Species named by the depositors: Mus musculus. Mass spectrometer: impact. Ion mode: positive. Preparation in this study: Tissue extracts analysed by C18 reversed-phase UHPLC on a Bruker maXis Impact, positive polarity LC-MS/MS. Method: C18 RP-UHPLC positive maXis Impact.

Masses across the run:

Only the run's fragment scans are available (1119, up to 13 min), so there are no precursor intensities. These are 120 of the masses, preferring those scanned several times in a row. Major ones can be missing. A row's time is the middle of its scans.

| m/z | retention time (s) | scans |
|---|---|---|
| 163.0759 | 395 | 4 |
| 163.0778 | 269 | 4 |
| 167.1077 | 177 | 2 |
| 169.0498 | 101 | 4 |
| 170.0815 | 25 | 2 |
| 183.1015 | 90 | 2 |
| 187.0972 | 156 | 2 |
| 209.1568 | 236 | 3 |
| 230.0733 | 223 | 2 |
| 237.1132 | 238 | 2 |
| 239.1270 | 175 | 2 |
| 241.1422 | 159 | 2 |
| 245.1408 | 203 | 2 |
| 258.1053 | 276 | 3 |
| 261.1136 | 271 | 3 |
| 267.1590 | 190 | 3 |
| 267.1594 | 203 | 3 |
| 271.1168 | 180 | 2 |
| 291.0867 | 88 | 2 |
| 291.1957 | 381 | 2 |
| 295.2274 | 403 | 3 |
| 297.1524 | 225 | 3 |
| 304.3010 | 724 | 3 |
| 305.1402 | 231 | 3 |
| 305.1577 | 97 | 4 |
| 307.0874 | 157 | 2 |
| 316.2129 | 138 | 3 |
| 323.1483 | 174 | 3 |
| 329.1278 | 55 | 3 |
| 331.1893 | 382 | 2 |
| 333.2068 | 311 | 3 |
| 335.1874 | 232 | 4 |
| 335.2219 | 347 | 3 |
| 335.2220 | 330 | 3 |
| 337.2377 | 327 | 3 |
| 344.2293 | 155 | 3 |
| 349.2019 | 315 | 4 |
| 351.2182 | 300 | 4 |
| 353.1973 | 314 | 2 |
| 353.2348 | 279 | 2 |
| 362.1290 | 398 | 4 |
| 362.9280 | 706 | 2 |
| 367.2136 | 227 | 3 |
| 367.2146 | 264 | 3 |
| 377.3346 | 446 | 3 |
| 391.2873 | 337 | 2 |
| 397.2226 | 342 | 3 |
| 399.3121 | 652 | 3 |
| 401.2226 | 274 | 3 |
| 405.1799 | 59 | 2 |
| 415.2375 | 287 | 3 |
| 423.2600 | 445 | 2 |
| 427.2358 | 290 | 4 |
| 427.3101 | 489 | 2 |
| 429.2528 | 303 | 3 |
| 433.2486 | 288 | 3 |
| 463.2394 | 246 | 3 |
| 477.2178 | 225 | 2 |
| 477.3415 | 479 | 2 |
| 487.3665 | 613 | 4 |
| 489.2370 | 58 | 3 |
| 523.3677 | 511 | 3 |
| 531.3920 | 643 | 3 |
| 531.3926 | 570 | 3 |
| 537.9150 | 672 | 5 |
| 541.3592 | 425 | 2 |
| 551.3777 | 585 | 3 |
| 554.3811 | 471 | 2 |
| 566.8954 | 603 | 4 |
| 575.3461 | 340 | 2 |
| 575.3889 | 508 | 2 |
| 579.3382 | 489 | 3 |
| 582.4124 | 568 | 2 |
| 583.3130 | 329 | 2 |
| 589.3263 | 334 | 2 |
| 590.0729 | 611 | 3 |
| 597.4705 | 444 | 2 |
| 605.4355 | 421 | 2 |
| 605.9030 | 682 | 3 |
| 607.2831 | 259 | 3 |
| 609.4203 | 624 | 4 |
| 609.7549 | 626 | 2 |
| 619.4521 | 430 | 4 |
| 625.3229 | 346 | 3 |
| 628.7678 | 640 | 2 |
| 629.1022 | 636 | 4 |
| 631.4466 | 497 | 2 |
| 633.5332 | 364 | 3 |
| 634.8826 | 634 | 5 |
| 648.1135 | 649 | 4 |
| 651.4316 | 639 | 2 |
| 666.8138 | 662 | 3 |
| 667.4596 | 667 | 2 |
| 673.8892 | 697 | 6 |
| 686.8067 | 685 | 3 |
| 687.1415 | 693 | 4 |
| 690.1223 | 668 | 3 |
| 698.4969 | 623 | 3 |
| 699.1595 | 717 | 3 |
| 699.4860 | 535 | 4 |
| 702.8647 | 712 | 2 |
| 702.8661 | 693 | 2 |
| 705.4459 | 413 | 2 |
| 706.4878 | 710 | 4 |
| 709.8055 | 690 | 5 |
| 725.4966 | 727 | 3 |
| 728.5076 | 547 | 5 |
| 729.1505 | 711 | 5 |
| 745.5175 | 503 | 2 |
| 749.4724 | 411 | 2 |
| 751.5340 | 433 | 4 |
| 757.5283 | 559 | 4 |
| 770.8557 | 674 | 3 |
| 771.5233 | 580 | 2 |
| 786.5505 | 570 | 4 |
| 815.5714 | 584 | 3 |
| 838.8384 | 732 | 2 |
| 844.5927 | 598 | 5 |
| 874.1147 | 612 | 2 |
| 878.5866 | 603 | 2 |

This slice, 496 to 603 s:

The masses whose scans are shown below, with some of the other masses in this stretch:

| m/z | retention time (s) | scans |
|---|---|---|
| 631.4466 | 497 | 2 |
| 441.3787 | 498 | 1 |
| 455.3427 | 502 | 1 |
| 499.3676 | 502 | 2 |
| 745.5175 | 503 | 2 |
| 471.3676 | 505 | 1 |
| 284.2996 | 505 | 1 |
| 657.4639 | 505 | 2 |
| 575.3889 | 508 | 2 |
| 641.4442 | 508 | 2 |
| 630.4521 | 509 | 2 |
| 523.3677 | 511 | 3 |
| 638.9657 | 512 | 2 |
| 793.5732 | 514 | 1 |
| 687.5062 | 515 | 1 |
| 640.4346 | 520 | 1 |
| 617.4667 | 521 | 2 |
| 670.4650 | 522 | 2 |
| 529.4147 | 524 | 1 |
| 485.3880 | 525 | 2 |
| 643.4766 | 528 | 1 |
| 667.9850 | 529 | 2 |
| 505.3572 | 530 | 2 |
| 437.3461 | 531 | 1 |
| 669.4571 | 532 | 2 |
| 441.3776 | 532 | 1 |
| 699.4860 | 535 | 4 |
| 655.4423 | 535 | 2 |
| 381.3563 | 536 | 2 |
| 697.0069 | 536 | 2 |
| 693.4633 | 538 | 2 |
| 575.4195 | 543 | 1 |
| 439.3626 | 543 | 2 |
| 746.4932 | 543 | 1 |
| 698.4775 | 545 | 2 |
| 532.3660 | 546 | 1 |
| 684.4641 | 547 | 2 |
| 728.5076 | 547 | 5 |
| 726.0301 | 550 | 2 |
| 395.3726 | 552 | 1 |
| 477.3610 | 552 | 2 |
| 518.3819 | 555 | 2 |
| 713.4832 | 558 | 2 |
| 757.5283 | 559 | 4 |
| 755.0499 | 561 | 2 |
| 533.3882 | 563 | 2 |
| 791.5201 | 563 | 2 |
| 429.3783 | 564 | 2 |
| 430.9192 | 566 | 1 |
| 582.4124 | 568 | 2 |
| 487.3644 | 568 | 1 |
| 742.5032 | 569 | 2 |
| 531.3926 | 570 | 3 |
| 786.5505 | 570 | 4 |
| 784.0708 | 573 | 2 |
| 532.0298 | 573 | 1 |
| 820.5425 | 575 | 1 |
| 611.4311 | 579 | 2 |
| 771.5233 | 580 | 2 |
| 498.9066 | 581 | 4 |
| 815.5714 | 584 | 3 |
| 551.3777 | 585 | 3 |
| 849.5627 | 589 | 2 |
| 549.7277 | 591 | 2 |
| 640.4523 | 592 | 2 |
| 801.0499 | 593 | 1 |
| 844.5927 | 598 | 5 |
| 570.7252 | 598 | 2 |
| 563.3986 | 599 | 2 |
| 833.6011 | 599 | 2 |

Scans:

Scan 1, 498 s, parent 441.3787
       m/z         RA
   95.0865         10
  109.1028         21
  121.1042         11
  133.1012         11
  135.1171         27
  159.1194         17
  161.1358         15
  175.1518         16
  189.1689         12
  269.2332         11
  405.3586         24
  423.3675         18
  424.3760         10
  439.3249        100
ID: Precursor loses 2 H2O to 405.3586. Fragments with one fitting formula: 135.1171 C10H15+, 133.1012 C10H13+, 109.1028 C8H13+, 95.0865 C7H11+. Formula: undetermined. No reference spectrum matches.

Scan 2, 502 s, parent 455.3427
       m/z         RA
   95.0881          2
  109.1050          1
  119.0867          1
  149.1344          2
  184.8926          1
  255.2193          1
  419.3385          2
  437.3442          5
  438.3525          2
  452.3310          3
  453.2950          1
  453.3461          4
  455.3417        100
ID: Fragments with one fitting formula: 149.1344 C11H17+, 119.0867 C9H11+. Formula: undetermined. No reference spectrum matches.

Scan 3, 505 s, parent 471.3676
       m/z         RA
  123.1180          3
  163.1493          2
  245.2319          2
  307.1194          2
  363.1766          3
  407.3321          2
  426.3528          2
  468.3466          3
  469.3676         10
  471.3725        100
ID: Ion formula probably C27H51O6+.

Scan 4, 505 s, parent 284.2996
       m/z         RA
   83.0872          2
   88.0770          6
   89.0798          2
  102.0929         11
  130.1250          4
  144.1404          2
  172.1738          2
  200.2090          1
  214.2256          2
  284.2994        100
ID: Formula: undetermined. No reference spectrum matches.

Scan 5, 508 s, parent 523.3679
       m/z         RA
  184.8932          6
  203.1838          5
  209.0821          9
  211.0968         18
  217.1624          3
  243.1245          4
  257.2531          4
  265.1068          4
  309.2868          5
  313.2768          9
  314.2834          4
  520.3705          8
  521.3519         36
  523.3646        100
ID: Formula: undetermined. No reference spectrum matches.

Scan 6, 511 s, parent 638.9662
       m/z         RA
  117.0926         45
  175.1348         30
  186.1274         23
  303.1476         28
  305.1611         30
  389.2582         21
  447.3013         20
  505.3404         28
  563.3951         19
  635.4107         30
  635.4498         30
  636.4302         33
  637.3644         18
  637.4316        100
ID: Fragments with one fitting formula: 117.0926 C6H13O2+. Formula: undetermined. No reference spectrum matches.

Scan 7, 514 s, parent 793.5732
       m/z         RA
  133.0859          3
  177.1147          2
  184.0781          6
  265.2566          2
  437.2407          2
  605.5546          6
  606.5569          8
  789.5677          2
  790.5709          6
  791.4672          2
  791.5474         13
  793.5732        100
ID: Ion formula probably C46H82O8P+.

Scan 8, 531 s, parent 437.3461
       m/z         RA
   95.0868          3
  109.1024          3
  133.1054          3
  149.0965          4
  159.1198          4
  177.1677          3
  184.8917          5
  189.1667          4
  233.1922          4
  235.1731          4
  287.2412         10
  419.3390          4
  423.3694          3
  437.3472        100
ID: Precursor loses H2O to 419.3390. Fragments with one fitting formula: 109.1024 C8H13+, 95.0868 C7H11+. Formula: undetermined. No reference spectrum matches.

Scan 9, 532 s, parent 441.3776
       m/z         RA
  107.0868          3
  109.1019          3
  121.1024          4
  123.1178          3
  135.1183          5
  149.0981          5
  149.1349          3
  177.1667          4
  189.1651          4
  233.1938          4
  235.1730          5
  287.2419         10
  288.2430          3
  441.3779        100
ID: Fragments with one fitting formula: 135.1183 C10H15+, 123.1178 C9H15+, 121.1024 C9H13+, 109.1019 C8H13+, 107.0868 C8H11+. Formula: undetermined. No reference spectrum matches.

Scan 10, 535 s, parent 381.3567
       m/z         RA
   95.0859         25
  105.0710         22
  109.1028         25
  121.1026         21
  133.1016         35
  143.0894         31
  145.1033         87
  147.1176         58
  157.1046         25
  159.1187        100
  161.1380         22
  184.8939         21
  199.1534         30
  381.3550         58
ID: Fragments with one fitting formula: 159.1187 C12H15+, 147.1176 C11H15+, 133.1016 C10H13+, 121.1026 C9H13+, 109.1028 C8H13+, 105.0710 C8H9+, 95.0859 C7H11+. Formula: undetermined. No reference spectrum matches.

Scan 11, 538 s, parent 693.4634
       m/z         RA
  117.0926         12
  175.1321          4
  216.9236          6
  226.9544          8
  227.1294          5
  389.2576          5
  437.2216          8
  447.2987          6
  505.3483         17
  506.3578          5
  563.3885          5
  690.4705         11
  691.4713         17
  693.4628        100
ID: Fragments with one fitting formula: 117.0926 C6H13O2+. Formula: undetermined. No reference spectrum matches.

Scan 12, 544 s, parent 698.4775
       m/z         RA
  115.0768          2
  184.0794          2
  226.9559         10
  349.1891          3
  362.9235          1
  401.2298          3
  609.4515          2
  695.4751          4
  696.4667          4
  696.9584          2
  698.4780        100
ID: Ion formula probably C36H70NNaO8P+. This scan alone may not settle the call.

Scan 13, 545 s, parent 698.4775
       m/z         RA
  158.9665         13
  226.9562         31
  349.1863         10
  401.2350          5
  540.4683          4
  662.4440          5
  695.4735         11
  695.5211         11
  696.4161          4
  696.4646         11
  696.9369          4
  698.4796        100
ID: Ion formula probably C36H70NNaO8P+. This scan alone may not settle the call.

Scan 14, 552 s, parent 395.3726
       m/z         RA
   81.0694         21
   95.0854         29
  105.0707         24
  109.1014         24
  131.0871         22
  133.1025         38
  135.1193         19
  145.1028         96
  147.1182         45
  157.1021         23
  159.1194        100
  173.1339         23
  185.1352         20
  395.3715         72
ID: Fragments with one fitting formula: 173.1339 C13H17+, 157.1021 C12H13+, 147.1182 C11H15+, 145.1028 C11H13+, 133.1025 C10H13+, 131.0871 C10H11+, 109.1014 C8H13+, 105.0707 C8H9+, 95.0854 C7H11+. Formula: undetermined. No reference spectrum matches.

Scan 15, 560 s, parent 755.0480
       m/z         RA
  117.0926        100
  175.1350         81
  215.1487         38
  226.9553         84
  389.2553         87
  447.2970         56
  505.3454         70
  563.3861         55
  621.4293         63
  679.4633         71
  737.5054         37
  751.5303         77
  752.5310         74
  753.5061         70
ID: Fragments with one fitting formula: 117.0926 C6H13O2+. Formula: undetermined. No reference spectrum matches.

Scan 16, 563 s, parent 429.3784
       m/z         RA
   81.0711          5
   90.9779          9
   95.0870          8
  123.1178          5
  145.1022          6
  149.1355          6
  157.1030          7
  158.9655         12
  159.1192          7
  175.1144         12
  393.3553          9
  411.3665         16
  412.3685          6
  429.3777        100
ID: Fragments with one fitting formula: 157.1030 C12H13+, 145.1022 C11H13+, 123.1178 C9H15+, 95.0870 C7H11+, 81.0711 C6H9+. Formula: undetermined. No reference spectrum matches.

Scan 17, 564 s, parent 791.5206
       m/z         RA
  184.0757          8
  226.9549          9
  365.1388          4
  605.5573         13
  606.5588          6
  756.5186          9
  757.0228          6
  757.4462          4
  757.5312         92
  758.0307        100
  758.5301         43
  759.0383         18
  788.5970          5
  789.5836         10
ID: Ion formula probably C45H76O9P+. This ion alone may not settle the call.

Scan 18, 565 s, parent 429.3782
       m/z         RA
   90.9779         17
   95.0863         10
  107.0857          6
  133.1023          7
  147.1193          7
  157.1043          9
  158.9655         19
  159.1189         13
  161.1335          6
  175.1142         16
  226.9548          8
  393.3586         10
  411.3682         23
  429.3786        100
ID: Precursor loses H2O to 411.3682, 2 H2O to 393.3586. Fragments with one fitting formula: 161.1335 C12H17+, 159.1189 C12H15+, 133.1023 C10H13+, 107.0857 C8H11+, 95.0863 C7H11+. Formula: undetermined. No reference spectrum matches.

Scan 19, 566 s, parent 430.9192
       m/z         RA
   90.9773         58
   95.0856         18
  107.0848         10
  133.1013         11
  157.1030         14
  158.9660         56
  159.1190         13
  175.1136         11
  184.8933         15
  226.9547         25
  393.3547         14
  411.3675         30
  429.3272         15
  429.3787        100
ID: Reads as salt cluster ion (C6O6F9Na4+).

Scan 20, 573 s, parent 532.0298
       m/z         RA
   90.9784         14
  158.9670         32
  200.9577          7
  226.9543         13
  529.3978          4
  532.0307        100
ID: Reads as inorganic or metal-containing ion.

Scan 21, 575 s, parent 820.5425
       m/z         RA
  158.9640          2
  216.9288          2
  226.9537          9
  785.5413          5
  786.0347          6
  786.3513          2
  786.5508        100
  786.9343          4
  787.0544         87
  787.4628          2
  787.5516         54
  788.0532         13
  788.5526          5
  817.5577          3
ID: Ion formula probably C44H80NNaO9P+. This scan alone may not settle the call.

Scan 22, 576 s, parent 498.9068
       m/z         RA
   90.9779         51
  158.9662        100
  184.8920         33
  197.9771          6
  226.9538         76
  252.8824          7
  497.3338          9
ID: Reads as salt cluster ion (C7H3O10F6Na6+).

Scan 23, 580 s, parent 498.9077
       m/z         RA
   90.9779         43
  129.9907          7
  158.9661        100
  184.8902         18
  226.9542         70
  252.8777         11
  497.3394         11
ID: Reads as inorganic or metal-containing ion.

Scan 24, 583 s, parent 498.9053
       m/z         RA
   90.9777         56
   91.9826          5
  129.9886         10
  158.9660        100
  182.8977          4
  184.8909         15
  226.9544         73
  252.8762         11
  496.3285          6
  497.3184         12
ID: Reads as salt cluster ion.

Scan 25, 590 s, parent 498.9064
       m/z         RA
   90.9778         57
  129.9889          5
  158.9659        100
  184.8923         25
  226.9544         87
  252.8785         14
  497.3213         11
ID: Reads as inorganic or metal-containing ion.

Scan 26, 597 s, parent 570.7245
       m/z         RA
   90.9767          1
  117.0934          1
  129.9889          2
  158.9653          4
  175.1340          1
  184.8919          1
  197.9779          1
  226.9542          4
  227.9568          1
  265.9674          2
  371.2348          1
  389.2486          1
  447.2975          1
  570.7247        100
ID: Reads as inorganic or metal-containing ion. This scan alone may not settle the call.

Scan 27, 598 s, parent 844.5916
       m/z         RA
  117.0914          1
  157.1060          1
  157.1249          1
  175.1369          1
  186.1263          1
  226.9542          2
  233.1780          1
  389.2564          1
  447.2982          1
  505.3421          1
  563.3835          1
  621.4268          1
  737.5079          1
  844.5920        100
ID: Ion formula probably C49H83NO8P+. This scan alone may not settle the call.

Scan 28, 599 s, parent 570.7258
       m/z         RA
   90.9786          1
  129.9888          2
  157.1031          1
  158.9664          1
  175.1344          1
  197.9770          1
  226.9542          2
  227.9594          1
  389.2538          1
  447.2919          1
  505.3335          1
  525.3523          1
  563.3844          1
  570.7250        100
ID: Reads as inorganic or metal-containing ion. This scan alone may not settle the call.

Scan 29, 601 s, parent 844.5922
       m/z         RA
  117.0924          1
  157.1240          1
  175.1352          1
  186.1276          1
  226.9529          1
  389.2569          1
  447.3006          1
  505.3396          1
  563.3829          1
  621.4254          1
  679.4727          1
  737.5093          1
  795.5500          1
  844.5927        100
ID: Ion formula probably C49H83NO8P+. This scan alone may not settle the call.

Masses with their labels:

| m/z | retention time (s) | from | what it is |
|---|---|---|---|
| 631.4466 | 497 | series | likely an ethoxylated polymer, one of a series 44.026 Da apart in neutral mass |
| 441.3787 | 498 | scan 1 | unlabelled |
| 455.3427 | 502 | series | likely an ethoxylated polymer, one of a series 44.026 Da apart in neutral mass |
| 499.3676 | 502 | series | likely an ethoxylated polymer, one of a series 44.026 Da apart in neutral mass |
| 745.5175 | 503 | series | likely an ethoxylated polymer, one of a series 44.026 Da apart in neutral mass |
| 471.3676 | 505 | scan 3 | tentatively C27H51O6+ |
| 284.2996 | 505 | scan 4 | unlabelled |
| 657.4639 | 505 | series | likely an ethoxylated polymer, one of a series 44.026 Da apart in neutral mass |
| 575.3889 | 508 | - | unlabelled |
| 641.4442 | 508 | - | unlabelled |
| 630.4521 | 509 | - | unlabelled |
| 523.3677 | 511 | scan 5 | unlabelled |
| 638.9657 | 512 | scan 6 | unlabelled |
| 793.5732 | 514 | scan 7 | tentatively C46H82O8P+ |
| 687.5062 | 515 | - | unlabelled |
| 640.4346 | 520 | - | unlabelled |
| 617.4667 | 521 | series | likely an ethoxylated polymer, one of a series 44.026 Da apart in neutral mass |
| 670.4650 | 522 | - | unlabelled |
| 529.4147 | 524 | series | likely an ethoxylated polymer, one of a series 44.026 Da apart in neutral mass |
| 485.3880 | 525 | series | likely an ethoxylated polymer, one of a series 44.026 Da apart in neutral mass |
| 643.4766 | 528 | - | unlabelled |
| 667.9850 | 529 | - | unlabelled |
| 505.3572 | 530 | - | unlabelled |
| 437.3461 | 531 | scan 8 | unlabelled |
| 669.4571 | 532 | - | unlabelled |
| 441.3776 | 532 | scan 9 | unlabelled |
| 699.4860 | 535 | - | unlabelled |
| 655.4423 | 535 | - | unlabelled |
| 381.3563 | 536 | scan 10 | unlabelled |
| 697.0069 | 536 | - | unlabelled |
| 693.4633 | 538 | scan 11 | unlabelled |
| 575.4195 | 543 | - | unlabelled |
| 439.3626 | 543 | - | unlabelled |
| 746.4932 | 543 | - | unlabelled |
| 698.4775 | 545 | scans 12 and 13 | tentatively C36H70NNaO8P+ |
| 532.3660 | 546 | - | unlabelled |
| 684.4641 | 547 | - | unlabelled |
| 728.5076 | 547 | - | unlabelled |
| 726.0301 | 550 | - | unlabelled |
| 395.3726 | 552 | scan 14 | unlabelled |
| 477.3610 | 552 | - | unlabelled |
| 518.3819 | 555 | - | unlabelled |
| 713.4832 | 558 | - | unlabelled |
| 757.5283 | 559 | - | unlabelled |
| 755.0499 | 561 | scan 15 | unlabelled |
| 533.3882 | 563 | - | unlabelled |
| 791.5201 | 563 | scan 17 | tentatively C45H76O9P+ |
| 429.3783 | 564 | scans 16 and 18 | unlabelled |
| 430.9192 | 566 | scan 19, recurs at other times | probably a salt cluster ion (perhaps background, or a peak's tail) |
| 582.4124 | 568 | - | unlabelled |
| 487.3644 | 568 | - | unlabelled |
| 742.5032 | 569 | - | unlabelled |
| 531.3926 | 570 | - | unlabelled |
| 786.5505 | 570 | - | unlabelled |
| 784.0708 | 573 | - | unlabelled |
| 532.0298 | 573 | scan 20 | probably an inorganic or metal-containing ion |
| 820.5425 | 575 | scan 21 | tentatively C44H80NNaO9P+ |
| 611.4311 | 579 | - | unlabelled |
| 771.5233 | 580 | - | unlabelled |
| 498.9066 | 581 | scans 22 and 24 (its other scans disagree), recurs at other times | probably a salt cluster ion (perhaps background, or a peak's tail) |
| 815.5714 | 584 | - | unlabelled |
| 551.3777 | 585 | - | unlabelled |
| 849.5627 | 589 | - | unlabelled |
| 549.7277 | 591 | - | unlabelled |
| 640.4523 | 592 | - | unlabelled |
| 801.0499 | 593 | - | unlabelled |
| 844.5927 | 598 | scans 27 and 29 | tentatively C49H83NO8P+ |
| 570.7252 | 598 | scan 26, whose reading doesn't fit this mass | unlabelled |
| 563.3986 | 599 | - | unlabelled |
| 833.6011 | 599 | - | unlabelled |